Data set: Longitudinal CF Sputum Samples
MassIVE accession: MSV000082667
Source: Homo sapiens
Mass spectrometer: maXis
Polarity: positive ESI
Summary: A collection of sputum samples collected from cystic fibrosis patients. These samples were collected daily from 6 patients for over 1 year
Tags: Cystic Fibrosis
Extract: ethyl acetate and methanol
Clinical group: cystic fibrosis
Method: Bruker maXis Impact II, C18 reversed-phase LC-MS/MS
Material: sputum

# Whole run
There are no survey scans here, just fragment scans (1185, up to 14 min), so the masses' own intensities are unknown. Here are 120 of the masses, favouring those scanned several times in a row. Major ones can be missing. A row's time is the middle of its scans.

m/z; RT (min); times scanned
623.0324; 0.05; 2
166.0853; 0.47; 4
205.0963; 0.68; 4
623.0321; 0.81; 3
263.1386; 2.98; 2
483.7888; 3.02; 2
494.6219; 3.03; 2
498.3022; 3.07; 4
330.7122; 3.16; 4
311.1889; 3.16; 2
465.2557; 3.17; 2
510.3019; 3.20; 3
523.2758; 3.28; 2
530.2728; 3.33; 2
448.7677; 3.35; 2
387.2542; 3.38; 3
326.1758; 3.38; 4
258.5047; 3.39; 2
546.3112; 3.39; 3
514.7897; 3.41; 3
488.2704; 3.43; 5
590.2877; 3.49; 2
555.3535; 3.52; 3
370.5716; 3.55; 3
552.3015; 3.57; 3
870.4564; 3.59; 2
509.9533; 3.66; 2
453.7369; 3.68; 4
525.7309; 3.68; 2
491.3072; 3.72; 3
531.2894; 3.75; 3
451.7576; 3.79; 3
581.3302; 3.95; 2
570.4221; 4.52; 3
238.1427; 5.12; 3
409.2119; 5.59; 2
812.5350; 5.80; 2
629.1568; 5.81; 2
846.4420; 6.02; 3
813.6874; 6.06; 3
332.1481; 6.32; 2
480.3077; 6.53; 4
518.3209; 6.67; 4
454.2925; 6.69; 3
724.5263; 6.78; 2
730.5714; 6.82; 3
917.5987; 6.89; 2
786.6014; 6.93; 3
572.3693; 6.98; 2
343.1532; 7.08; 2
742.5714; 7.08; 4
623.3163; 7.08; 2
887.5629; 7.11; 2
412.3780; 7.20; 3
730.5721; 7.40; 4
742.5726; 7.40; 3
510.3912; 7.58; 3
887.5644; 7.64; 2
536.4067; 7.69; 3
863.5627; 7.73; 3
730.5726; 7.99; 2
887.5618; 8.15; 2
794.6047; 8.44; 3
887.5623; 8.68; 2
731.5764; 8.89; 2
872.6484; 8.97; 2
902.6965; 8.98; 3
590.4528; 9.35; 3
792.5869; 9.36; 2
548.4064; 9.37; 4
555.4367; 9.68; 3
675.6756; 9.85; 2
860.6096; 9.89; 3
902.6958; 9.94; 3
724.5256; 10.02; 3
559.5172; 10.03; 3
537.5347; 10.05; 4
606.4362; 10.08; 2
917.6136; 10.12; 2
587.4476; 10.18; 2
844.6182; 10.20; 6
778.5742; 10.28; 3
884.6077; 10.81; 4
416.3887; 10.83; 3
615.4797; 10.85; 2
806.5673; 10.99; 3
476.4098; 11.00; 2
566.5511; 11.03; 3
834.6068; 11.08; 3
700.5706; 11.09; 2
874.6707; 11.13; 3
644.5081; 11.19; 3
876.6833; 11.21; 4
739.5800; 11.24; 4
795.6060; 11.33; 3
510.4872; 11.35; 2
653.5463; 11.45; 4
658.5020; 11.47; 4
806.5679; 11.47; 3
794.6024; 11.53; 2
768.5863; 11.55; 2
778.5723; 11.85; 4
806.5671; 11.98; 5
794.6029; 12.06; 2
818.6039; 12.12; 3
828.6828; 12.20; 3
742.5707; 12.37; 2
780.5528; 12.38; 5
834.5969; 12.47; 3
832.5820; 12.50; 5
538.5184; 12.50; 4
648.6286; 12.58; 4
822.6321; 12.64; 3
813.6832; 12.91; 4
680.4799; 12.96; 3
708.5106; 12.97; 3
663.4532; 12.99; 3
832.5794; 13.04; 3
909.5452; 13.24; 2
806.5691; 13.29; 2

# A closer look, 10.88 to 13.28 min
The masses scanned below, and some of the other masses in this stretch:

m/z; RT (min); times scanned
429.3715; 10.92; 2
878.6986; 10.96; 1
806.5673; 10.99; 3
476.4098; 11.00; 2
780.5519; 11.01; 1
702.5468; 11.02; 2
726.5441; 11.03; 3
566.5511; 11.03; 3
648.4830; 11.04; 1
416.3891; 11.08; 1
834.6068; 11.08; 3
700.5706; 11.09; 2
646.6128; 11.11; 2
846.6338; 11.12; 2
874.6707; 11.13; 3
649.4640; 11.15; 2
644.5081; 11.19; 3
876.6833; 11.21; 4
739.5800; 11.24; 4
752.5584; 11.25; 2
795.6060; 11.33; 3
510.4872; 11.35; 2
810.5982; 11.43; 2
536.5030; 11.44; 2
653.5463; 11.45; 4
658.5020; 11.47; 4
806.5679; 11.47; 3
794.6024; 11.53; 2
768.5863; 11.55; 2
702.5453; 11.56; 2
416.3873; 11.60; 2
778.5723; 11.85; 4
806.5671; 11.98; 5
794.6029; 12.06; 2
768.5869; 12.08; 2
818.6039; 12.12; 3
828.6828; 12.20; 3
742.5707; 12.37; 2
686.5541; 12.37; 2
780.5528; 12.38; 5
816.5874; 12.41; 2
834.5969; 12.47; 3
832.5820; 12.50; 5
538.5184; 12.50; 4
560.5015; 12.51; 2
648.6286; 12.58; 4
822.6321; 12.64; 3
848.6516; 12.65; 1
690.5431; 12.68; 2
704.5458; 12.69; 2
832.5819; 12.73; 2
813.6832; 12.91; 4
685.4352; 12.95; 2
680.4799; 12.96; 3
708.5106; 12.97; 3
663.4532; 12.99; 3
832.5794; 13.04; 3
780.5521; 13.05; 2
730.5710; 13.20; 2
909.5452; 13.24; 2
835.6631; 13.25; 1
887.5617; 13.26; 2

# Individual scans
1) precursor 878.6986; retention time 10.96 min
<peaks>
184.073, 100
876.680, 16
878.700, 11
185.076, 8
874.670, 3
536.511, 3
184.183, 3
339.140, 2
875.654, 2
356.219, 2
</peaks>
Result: C52H97NO7P+; most likely C52H96NO7P as [M+H]+. No structure assigned. Estimated probability 0.85.

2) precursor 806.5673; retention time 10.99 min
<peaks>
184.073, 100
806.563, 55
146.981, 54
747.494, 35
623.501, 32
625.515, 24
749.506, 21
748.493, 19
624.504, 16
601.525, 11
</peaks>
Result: Assigned product ions: 747.494 C43H72O8P+, 623.501 C41H67O4+. C46H81NO8P+; most likely C46H80NO8P as [M+H]+. No structure assigned. Estimated probability 0.91. Class: Glycerophospholipids.

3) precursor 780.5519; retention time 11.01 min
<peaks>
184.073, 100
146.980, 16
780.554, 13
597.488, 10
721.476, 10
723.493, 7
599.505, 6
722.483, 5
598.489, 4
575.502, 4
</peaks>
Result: Neutral losses: C3H9N to 721.476. Ion formula probably C42H80NNaO8P+. Estimated probability 0.62. Class: Glycerophospholipids.

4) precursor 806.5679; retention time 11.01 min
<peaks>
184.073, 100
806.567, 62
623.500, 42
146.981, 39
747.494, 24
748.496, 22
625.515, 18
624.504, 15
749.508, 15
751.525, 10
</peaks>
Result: Fragments: 747.494 C43H72O8P+, 623.500 C41H67O4+. C46H81NO8P+; most likely C46H80NO8P as [M+H]+. No structure assigned. Estimated probability 0.90. Class: Glycerophospholipids.

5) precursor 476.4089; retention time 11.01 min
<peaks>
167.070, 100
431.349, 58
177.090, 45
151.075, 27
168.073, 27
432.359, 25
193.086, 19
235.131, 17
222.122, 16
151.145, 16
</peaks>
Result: Neutral losses: C2H7N to 431.349. Ion formula probably C30H54NO3+. Estimated probability 0.90.

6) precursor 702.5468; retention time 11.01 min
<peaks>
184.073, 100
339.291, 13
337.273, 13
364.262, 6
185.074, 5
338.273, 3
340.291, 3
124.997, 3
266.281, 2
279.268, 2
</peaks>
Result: Ion formula C39H77NO7P+; adduct and structure open. Estimated probability 0.96. Class: Glycerophospholipids.

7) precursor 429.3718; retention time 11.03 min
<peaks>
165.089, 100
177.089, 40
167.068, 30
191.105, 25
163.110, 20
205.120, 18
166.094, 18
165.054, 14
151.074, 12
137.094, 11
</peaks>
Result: Ion formula probably C29H49O2+. Estimated probability 0.58.

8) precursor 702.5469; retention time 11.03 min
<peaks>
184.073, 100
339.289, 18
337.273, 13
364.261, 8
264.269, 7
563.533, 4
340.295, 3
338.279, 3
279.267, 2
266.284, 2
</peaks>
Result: Ion formula C39H77NO7P+; adduct and structure open. Estimated probability 0.96. Class: Glycerophospholipids.

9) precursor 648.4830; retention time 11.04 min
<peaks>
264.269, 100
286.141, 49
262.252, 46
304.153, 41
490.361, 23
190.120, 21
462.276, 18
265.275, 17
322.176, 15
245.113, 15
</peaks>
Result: Ion formula probably C38H66NO7+. A better scan would help confirm this.

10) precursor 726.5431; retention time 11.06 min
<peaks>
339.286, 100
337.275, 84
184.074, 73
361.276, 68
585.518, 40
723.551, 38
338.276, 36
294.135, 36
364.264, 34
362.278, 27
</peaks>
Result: Neutral losses: C2H8NO4P to 585.518. Ion formula probably C41H77NO7P+. Estimated probability 0.83. Class: Glycerophospholipids.

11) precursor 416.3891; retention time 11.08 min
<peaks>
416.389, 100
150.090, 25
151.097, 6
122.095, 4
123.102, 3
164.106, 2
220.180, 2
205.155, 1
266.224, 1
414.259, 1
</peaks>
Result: Ranked ion formulas (unconfirmed): C28H50NO+, score 0.68. Top candidate: [M+H]+ of C28H49NO. If C28H50NO+: peaks explained: 164.106 C10H14NO+, 150.090 C9H12NO+, 122.095 C8H12N+.

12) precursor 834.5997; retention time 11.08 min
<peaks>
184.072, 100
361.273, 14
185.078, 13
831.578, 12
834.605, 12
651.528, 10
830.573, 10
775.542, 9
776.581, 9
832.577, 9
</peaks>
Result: Likely the lipid PC 40:6 (C48H84NO8P, [M+H]+). Estimated probability 0.86.

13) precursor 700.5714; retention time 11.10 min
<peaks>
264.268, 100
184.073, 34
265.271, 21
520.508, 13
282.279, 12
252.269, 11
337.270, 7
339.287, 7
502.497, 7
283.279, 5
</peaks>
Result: Fragments are those of a hexosylceramide. Mass fits HexCer 18:1;O2/16:0, C40H77NO8, as [M+H]+.

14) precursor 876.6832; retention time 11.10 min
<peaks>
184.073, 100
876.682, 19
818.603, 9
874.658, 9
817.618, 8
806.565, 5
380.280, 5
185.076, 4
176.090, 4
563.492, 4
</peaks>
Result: Level 3: PC O-44:6 | C52H94NO7P | [M+H]+.

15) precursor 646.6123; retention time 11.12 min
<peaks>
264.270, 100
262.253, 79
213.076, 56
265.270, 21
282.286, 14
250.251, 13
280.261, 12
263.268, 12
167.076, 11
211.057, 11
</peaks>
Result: C42H80NO3+; most likely C42H79NO3 as [M+H]+. No structure assigned.

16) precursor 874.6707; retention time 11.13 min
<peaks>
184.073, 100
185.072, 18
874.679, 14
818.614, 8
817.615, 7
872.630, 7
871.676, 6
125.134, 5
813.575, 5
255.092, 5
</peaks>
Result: Level 3: PC O-44:7 | C52H92NO7P | [M+H]+.

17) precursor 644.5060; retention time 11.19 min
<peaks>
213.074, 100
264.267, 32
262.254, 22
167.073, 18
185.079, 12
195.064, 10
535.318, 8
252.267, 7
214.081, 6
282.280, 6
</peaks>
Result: Fragments: 264.267 C18H34N+, 213.074 C10H13O5+, 195.064 C10H11O4+, 185.079 C9H13O4+. Level 3: HexCer 18:1;O2/12:0 | C36H69NO8 | [M+H]+.

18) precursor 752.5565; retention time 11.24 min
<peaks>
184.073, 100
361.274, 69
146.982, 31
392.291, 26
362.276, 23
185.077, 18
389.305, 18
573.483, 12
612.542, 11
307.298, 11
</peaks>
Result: Assigned product ions: 612.542 C37H75NO3P+, 573.483 C37H65O4+, 307.298 C21H39O+. Ion formula C43H79NO7P+; adduct and structure open. Estimated probability 0.99. Class: Glycerophospholipids.

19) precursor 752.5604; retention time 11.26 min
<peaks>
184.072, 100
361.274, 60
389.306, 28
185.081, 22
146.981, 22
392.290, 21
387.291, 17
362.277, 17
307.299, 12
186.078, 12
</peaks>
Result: Ion formula C43H79NO7P+; adduct and structure open. Estimated probability 0.93. Class: Glycerophospholipids.

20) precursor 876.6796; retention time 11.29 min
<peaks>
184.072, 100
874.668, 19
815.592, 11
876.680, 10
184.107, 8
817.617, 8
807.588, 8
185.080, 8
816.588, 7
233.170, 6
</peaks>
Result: ether phosphatidylcholine; PC O-44:6; C52H94NO7P; [M+H]+.

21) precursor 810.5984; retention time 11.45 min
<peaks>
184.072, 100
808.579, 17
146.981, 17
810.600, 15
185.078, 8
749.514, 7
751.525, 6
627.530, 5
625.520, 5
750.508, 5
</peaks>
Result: C46H85NO8P+; most likely C46H84NO8P as [M+H]+. No structure assigned. Estimated probability 0.92.

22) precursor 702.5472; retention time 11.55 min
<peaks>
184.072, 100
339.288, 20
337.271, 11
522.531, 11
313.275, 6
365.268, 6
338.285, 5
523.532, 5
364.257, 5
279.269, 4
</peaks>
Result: Ion formula C39H77NO7P+; adduct and structure open. Estimated probability 0.96. Class: Glycerophospholipids.

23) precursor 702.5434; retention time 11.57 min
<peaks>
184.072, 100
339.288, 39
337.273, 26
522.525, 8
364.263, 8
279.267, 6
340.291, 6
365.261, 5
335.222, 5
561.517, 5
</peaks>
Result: Ion formula C39H77NO7P+; adduct and structure open. Estimated probability 0.96. Class: Glycerophospholipids.

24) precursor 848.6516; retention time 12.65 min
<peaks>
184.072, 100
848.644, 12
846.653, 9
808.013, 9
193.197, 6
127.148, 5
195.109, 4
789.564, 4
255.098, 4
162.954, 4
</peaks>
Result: Level 3: PC O-42:6 | C50H90NO7P | [M+H]+.

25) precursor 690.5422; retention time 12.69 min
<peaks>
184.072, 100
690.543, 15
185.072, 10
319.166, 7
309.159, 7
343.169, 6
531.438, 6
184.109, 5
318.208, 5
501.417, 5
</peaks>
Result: Lipid: PC O-30:1 (C38H76NO7P, [M+H]+). Only the total of carbons and double bonds is known.

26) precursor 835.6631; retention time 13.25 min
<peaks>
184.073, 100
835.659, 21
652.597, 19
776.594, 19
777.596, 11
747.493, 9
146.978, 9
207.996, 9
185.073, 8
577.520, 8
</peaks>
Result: Ion formula C47H93N2NaO6P+; adduct and structure open. Estimated probability 0.93.

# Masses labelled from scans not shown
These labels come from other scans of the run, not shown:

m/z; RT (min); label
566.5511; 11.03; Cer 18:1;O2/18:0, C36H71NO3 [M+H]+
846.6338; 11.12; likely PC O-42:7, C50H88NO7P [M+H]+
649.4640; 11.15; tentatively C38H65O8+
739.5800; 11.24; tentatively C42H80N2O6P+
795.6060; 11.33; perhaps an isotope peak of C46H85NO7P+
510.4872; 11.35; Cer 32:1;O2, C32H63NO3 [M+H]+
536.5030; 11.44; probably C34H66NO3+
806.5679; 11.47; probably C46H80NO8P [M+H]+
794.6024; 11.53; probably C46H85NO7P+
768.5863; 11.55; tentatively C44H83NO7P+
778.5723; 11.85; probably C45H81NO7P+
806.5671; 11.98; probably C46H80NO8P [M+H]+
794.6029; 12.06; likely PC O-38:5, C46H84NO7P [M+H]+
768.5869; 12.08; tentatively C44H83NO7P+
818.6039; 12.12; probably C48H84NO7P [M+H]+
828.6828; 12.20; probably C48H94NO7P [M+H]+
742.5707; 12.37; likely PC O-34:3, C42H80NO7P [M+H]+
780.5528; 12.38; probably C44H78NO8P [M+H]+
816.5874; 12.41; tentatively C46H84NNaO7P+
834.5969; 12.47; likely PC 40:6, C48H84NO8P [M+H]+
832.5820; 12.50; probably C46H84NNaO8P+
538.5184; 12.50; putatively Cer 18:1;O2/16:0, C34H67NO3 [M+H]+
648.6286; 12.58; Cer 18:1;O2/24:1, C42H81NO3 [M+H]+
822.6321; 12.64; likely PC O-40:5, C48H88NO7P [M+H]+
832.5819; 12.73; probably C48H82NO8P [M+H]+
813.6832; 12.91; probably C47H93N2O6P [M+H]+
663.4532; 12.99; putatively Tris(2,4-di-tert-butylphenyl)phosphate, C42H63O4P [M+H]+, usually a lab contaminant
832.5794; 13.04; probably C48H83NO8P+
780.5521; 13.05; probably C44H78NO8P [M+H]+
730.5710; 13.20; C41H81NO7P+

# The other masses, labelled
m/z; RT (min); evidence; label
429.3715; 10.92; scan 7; tentatively C29H49O2+
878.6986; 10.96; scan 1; probably C52H96NO7P [M+H]+
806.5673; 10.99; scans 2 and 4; probably C46H80NO8P [M+H]+
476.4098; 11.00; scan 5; tentatively C30H54NO3+
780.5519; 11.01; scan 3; tentatively C42H80NNaO8P+
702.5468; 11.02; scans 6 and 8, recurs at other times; C39H77NO7P+ (perhaps background, or a peak's tail)
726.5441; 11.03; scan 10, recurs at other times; tentatively C41H77NO7P+ (perhaps background, or a peak's tail)
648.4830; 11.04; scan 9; tentatively C38H66NO7+
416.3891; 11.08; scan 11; unassigned
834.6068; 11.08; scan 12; likely PC 40:6, C48H84NO8P [M+H]+
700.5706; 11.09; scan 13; HexCer 18:1;O2/16:0, C40H77NO8 [M+H]+
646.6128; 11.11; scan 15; probably C42H79NO3 [M+H]+
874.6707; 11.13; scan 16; PC O-44:7, C52H92NO7P [M+H]+
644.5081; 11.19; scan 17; HexCer 18:1;O2/12:0, C36H69NO8 [M+H]+
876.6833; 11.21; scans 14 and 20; PC O-44:6, C52H94NO7P [M+H]+
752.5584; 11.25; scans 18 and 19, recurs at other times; C43H79NO7P+ (perhaps background, or a peak's tail)
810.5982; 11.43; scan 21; probably C46H84NO8P [M+H]+
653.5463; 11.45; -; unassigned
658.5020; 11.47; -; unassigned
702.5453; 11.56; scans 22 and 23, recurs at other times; C39H77NO7P+ (perhaps background, or a peak's tail)
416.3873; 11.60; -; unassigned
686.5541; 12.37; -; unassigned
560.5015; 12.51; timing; probably [M+Na]+ of the molecule that gives 538.5184 (putatively Cer 18:1;O2/16:0)
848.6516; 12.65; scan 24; PC O-42:6, C50H90NO7P [M+H]+
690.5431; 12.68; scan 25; PC O-30:1, C38H76NO7P [M+H]+
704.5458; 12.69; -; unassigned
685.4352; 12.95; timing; probably [M+Na]+ of the molecule that gives 663.4532 (putatively Tris(2,4-di-tert-butylphenyl)phosphate), usually a lab contaminant
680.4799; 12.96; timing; probably [M+NH4]+ of the molecule that gives 663.4532 (putatively Tris(2,4-di-tert-butylphenyl)phosphate), usually a lab contaminant
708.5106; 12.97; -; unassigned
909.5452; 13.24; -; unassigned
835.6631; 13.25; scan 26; C47H93N2NaO6P+
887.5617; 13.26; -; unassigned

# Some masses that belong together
- At 12.50 min, 2 masses probably come from one molecule, putatively Cer 18:1;O2/16:0 (C34H67NO3): 538.5184 [M+H]+ and 560.5015 [M+Na]+.
- At 12.99 min, 3 masses probably come from one molecule, putatively Tris(2,4-di-tert-butylphenyl)phosphate (C42H63O4P), usually a lab contaminant: 663.4532 [M+H]+, 685.4352 [M+Na]+ and 680.4799 [M+NH4]+.